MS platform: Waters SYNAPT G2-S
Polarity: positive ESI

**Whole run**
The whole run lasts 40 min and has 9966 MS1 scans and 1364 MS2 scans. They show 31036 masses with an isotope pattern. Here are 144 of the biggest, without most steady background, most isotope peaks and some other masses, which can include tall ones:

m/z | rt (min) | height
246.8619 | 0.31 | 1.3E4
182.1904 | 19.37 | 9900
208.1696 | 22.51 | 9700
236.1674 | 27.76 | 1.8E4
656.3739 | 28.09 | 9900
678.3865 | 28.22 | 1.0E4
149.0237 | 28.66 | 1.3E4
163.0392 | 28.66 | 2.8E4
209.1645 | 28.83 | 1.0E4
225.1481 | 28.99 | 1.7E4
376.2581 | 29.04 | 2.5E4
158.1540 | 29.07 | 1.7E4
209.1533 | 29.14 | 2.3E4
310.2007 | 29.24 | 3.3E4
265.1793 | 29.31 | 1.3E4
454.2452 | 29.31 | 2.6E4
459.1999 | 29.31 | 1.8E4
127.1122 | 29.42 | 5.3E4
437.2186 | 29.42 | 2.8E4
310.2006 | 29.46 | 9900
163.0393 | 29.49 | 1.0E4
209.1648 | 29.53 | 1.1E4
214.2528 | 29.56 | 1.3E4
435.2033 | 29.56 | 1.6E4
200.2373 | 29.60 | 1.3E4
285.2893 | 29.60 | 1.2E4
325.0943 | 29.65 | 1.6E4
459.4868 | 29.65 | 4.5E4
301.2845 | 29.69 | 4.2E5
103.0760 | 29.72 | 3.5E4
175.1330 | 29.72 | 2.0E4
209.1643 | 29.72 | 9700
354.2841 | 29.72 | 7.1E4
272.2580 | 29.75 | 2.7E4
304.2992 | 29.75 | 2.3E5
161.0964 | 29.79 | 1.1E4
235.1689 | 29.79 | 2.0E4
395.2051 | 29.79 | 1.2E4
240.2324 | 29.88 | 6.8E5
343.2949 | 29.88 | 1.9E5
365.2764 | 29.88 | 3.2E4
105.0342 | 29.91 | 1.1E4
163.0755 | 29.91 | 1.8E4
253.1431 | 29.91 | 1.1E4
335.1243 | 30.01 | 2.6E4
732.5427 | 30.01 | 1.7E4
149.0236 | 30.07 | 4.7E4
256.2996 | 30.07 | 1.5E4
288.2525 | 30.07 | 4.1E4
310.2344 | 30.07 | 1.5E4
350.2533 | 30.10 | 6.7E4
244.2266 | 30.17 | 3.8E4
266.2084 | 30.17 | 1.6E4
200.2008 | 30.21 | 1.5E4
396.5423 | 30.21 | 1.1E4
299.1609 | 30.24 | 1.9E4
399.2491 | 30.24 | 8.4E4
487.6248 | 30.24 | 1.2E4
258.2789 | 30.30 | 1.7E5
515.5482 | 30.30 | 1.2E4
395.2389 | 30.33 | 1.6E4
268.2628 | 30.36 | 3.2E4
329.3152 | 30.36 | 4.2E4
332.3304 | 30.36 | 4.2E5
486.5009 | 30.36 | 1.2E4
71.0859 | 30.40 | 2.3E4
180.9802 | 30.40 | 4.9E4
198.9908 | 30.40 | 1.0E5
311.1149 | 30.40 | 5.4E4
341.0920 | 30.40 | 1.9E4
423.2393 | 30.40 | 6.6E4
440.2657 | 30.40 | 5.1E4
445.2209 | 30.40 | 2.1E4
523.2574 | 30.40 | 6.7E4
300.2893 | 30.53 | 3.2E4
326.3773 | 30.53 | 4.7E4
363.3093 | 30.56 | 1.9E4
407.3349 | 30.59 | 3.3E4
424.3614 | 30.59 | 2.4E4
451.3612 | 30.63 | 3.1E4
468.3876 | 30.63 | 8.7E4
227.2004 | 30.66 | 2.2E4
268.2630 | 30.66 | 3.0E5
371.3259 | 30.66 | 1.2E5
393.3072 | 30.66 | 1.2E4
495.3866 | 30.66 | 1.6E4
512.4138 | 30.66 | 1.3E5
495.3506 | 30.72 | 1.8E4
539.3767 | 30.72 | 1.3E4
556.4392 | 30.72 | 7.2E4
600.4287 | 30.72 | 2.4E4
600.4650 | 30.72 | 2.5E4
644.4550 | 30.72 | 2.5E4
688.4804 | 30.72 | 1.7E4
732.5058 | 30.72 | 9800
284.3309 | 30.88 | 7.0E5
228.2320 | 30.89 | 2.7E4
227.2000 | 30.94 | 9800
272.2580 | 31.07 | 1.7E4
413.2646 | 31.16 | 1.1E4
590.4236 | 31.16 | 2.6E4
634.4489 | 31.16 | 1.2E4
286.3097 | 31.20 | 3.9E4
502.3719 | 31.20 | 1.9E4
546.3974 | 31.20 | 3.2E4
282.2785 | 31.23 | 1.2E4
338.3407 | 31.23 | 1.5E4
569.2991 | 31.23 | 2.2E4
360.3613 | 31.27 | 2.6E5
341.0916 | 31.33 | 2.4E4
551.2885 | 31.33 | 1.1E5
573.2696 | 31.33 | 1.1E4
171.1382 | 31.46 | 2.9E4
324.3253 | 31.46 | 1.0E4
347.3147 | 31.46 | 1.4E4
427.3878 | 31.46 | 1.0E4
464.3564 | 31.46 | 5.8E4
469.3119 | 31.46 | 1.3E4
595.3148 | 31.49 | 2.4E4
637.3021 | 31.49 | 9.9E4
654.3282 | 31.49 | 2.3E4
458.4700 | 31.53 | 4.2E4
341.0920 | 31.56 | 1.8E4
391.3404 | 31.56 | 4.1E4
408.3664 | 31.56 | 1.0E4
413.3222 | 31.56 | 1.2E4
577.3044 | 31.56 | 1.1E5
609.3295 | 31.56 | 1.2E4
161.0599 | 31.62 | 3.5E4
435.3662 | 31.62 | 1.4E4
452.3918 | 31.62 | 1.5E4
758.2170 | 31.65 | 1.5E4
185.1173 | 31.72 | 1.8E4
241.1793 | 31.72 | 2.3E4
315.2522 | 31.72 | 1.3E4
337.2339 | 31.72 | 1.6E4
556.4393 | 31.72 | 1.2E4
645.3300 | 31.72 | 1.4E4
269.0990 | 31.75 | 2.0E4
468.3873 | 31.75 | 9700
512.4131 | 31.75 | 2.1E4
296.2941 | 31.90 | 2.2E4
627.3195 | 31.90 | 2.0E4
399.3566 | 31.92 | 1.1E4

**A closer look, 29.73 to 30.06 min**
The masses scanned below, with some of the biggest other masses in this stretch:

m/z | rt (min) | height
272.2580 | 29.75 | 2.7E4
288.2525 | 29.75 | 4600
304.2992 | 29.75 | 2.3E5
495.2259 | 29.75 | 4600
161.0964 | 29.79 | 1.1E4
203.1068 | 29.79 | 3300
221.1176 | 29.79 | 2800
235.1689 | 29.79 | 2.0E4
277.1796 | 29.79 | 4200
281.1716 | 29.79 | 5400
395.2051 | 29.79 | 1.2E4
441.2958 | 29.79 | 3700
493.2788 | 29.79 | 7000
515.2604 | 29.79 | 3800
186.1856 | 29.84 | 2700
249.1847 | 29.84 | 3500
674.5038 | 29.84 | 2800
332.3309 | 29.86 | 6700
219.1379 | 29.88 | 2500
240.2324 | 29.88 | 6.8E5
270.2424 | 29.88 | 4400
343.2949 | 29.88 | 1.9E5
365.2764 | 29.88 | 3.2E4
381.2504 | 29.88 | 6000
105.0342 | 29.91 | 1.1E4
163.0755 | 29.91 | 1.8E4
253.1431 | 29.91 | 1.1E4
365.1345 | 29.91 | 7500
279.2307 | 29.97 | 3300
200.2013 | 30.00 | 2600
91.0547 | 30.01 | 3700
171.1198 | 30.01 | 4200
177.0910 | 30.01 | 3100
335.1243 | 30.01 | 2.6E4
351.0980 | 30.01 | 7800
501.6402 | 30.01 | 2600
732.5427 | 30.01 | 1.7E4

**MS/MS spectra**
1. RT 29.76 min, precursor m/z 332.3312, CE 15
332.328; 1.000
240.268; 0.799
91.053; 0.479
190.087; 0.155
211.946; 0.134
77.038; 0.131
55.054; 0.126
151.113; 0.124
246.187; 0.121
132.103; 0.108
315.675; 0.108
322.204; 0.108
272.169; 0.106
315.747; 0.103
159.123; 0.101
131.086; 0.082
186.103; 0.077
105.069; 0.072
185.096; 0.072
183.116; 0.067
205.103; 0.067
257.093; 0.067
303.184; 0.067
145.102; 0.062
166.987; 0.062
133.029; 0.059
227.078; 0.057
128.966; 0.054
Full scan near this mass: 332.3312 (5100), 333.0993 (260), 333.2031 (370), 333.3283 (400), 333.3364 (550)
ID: Tentatively Benzyl-dimethyl-tetradecylammonium, CCCCCCCCCCCCCC[N+](C)(C)Cc1ccccc1 or a related isomer (C23H42N, [M]+). Class: Benzene and substituted derivatives.
Annotated peaks: 55.054: C4H7+; 77.038: C6H5+; 91.053: C7H7+; 105.069: C8H9+; 131.086: C10H11+; 145.102: C11H13+; 240.268: C16H34N+; 332.328: C23H42N+ (precursor)

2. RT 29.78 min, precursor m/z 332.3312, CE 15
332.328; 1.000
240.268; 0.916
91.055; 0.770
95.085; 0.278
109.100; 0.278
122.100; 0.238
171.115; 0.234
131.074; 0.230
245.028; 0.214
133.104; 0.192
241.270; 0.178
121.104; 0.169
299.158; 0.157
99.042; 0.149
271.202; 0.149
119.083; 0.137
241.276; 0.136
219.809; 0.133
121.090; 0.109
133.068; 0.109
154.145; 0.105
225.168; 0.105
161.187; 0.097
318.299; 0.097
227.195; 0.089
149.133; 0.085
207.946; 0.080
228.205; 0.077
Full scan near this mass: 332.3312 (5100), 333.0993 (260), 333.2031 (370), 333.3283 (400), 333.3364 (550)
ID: Tentatively Benzyl-dimethyl-tetradecylammonium, CCCCCCCCCCCCCC[N+](C)(C)Cc1ccccc1 or a related isomer (C23H42N, [M]+).
Annotated peaks: 91.055: C7H7+; 95.085: C7H11+; 109.100: C8H13+; 119.083: C9H11+; 149.133: C11H17+; 240.268: C16H34N+; 332.328: C23H42N+ (precursor)

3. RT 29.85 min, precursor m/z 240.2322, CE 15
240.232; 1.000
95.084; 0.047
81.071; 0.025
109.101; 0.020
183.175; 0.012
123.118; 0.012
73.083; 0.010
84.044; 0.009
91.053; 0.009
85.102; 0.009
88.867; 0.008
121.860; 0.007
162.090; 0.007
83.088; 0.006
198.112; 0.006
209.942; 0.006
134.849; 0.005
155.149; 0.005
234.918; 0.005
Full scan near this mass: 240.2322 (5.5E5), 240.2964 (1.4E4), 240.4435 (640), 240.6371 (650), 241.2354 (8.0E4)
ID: Ion formula probably C15H30NO+. Possibly formed in the source.
Annotated peaks: 81.071: C6H9+; 84.044: C4H6NO+; 85.102: C6H13+; 91.053: C7H7+; 95.084: C7H11+; 109.101: C8H13+; 123.118: C9H15+; 183.175: C12H23O+; 240.232: C15H30NO+ (precursor)

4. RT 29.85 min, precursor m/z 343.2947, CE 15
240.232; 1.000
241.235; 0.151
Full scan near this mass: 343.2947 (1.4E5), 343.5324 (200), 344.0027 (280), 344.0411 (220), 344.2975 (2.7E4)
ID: The ion is C19H39N2O3+. Class: Carboxylic acids and derivatives.
Annotated peaks: 240.232: C15H30NO+

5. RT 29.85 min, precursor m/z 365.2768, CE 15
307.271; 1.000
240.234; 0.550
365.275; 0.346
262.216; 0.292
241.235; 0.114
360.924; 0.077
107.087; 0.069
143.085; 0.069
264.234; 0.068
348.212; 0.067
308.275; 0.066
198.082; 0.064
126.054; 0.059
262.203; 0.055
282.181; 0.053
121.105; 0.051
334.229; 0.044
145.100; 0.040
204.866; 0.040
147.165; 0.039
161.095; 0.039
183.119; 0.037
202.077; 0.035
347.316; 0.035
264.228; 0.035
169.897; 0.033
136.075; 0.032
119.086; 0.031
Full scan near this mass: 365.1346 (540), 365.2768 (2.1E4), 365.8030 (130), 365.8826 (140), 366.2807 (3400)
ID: Elutes with scan 4, and together they fit one molecule, C19H38N2O3, as [M+H]+ there and [M+Na]+ here. [M+Na]+ of C19H38N2O3: Lauramidopropyl betaine, CCCCCCCCCCCC(=O)NCCC[N+](C)(C)CC(=O)[O-], or an isomer much like it. Class: Carboxylic acids and derivatives.
Annotated peaks: 107.087: C8H11+; 143.085: C11H11+; 240.234: C15H30NO+; 264.234: C17H30NO+; 365.275: C19H38N2NaO3+ (precursor)

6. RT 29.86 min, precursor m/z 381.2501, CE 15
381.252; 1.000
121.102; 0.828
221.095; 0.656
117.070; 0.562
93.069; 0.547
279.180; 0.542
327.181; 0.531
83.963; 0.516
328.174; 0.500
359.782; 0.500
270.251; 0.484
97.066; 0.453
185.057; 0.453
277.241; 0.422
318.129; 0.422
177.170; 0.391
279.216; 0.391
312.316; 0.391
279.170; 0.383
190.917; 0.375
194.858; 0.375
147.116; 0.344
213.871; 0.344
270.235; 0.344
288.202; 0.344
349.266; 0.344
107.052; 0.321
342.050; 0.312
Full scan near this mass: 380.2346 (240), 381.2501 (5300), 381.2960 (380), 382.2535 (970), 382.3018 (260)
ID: Comes out with scan 5, and the two masses fit one molecule, C19H38N2O3, as [M+Na]+ there and [M+K]+ here. That would make the ion C19H38KN2O3+.

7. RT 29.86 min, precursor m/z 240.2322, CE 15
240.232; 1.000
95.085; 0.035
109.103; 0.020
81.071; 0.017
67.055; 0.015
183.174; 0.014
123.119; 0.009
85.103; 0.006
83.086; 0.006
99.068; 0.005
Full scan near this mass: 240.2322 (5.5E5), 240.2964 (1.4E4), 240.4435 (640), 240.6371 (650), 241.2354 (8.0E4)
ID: Ion formula probably C15H30NO+. Possibly formed in the source.
Annotated peaks: 67.055: C5H7+; 81.071: C6H9+; 83.086: C6H11+; 85.103: C6H13+; 95.085: C7H11+; 109.103: C8H13+; 183.174: C12H23O+; 240.232: C15H30NO+ (precursor)

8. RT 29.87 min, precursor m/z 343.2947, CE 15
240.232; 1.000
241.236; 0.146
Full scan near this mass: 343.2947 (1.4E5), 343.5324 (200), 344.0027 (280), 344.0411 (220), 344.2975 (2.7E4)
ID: Appears at about the same time as scan 5, and the two masses fit one molecule, C19H38N2O3, as [M+Na]+ there and [M+H]+ here. That would make the ion C19H39N2O3+.
Annotated peaks: 240.232: C15H30NO+

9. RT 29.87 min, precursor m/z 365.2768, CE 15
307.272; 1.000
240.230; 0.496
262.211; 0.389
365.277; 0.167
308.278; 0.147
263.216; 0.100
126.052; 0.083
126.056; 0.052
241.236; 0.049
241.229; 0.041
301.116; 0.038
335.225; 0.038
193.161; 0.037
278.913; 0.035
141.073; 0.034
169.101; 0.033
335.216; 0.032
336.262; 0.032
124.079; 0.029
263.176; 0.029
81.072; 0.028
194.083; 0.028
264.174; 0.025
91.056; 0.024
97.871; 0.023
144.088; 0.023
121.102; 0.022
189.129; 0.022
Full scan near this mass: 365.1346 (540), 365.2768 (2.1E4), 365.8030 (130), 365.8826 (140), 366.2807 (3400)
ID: Comes out with scan 4, and together they fit one molecule, C19H38N2O3, as [M+H]+ there and [M+Na]+ here. [M+Na]+ of C19H38N2O3: Lauramidopropyl betaine, CCCCCCCCCCCC(=O)NCCC[N+](C)(C)CC(=O)[O-], or an isomer much like it. Class: Carboxylic acids and derivatives.
Annotated peaks: 126.052: C4H9NNaO2+; 126.056: C6H8NO2+; 240.230: C15H30NO+; 262.211: C15H29NNaO+; 365.277: C19H38N2NaO3+ (precursor)

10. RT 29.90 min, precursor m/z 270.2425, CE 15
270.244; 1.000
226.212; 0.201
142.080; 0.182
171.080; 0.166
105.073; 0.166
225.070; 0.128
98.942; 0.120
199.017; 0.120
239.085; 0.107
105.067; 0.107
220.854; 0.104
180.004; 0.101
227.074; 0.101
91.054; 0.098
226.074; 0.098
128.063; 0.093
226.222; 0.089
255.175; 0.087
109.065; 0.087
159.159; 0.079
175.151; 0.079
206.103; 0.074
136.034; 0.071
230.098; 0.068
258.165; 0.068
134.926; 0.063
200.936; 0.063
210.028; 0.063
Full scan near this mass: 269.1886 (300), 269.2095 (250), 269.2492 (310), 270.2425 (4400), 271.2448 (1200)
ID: Ion formula probably C16H32NO2+. A better scan would help confirm this.

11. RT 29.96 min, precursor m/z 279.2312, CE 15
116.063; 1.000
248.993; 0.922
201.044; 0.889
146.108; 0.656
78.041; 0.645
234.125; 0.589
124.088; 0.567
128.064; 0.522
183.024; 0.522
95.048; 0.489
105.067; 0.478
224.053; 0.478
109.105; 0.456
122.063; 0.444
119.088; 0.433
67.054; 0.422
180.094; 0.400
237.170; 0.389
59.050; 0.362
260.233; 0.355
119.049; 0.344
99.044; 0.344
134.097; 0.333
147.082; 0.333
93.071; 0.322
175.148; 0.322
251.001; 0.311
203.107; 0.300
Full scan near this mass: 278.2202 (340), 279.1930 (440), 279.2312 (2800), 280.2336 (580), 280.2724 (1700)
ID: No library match. No confident formula. Fragments with one fitting formula: 93.071 C7H9+, 59.050 C3H7O+.

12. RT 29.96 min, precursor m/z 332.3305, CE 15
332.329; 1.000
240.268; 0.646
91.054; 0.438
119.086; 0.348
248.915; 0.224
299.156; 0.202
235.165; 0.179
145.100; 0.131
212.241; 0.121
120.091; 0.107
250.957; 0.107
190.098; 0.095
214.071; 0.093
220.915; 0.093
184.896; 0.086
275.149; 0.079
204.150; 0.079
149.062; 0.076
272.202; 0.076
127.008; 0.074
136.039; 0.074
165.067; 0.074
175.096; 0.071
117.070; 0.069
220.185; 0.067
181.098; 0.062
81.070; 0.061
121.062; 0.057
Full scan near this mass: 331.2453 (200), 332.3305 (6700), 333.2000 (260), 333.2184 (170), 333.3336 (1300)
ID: Tentatively Benzyl-dimethyl-tetradecylammonium, CCCCCCCCCCCCCC[N+](C)(C)Cc1ccccc1 or a related isomer (C23H42N, [M]+).

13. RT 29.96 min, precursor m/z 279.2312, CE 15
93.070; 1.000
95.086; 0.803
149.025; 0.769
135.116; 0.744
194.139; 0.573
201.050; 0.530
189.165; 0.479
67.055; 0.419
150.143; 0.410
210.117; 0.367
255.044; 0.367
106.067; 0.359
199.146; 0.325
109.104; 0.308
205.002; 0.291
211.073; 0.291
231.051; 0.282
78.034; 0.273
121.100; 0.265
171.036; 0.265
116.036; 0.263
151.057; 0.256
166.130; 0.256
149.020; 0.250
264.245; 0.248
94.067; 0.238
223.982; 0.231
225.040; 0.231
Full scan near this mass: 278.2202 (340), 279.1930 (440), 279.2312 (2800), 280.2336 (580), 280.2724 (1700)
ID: Ion formula probably C18H31O2+. Much of the strong signal is not assigned to this ion.

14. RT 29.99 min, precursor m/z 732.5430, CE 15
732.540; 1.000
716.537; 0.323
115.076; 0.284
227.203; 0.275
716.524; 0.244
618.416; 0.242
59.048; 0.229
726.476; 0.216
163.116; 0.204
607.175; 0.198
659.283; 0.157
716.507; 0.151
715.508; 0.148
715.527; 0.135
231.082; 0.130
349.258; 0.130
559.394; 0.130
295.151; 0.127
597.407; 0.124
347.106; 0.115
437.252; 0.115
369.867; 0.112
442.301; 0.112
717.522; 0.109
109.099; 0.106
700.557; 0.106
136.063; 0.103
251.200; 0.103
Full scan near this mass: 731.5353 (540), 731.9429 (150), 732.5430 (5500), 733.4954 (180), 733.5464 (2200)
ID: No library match. No confident formula. Fragments with one fitting formula: 59.048 C3H7O+.

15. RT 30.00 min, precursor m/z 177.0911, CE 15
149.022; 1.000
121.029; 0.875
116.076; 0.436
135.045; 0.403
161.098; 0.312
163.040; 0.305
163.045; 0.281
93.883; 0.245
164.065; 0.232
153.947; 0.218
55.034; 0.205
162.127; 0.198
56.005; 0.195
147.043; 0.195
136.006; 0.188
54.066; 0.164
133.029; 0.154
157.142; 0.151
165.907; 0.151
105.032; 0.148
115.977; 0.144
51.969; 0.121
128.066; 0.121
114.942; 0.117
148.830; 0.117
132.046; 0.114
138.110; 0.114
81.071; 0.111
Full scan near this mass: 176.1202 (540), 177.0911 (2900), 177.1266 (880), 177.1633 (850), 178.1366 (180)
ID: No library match. No confident formula. Neutral losses: C3H6 to 135.045, C4H8 to 121.029. Fragments with one fitting formula: 81.071 C6H9+.

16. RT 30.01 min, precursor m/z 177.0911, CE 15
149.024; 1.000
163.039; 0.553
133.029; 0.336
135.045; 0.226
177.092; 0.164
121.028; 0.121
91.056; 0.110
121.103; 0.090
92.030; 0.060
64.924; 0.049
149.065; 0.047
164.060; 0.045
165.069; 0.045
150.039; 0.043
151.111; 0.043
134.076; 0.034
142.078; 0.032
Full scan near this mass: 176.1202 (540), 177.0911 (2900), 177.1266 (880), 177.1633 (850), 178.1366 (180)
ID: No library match. No confident formula. Neutral losses: C3H6 to 135.045, C4H8 to 121.028.

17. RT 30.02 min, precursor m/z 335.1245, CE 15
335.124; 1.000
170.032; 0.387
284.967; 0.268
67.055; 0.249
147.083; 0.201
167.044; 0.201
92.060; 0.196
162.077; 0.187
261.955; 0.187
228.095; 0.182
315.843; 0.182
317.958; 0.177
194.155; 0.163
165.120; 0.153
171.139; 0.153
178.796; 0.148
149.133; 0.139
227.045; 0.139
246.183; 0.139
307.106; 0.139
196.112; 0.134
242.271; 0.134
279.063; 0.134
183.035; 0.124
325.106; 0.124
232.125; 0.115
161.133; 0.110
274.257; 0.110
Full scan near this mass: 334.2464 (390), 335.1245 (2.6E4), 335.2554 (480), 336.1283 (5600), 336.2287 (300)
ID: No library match. No confident formula. Neutral losses: C4H8 to 279.063. Fragments with one fitting formula: 149.133 C11H17+, 67.055 C5H7+.

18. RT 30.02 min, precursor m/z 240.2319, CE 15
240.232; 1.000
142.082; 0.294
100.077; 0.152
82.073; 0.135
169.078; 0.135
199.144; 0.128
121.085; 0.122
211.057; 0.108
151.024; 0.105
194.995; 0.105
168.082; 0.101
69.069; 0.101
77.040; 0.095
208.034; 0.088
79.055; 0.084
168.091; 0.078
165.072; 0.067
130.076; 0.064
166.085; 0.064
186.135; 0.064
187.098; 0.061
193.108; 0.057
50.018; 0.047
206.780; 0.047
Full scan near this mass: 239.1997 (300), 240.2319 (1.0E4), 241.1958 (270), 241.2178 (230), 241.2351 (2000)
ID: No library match. No confident formula. Fragments with one fitting formula: 100.077 C5H10NO+, 69.069 C5H9+.

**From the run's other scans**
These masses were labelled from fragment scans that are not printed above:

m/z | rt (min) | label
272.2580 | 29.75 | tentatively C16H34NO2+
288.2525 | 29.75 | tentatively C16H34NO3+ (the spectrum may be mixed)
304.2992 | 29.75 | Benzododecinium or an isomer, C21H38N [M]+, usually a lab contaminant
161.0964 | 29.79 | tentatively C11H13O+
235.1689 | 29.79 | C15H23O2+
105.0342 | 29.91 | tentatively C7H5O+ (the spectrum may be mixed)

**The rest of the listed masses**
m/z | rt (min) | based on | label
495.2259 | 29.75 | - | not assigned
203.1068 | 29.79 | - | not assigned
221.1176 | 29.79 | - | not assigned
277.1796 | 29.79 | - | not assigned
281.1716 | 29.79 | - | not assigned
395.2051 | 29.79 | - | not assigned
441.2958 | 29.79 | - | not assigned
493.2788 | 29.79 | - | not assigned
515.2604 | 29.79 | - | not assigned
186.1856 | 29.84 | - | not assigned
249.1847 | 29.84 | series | probably a PEG-type polymer or detergent, one of a series 44.026 Da apart in neutral mass
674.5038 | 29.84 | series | probably a PEG-type polymer or detergent, one of a series 44.026 Da apart in neutral mass
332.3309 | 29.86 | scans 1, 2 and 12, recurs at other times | tentatively Benzyl-dimethyl-tetradecylammonium or an isomer, C23H42N [M]+, usually a lab contaminant (perhaps background, or a peak's tail)
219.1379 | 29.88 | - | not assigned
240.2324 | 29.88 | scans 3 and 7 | tentatively C15H30NO+
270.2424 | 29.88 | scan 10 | tentatively C16H32NO2+
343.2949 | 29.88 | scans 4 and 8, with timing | probably [M+H]+ of the molecule that gives 365.2764 (Lauramidopropyl betaine or an isomer), usually a lab contaminant
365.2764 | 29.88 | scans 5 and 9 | Lauramidopropyl betaine or an isomer, C19H38N2O3 [M+Na]+, usually a lab contaminant
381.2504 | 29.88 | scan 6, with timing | probably [M+K]+ of the molecule that gives 365.2764 (Lauramidopropyl betaine or an isomer), usually a lab contaminant
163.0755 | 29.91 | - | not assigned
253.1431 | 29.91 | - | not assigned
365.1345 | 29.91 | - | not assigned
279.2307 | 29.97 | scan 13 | tentatively C18H31O2+ (the spectrum may be mixed)
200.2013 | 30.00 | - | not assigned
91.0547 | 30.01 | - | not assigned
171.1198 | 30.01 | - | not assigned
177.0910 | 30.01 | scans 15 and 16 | not assigned
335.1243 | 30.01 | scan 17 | not assigned
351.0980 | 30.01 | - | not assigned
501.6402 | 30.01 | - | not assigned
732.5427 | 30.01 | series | probably a PEG-type polymer or detergent, one of a series 44.026 Da apart in neutral mass

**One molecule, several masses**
- At 29.88 min, 3 masses probably come from one molecule, Lauramidopropyl betaine or an isomer (C19H38N2O3), usually a lab contaminant: 365.2764 [M+Na]+, 343.2949 [M+H]+ and 381.2504 [M+K]+.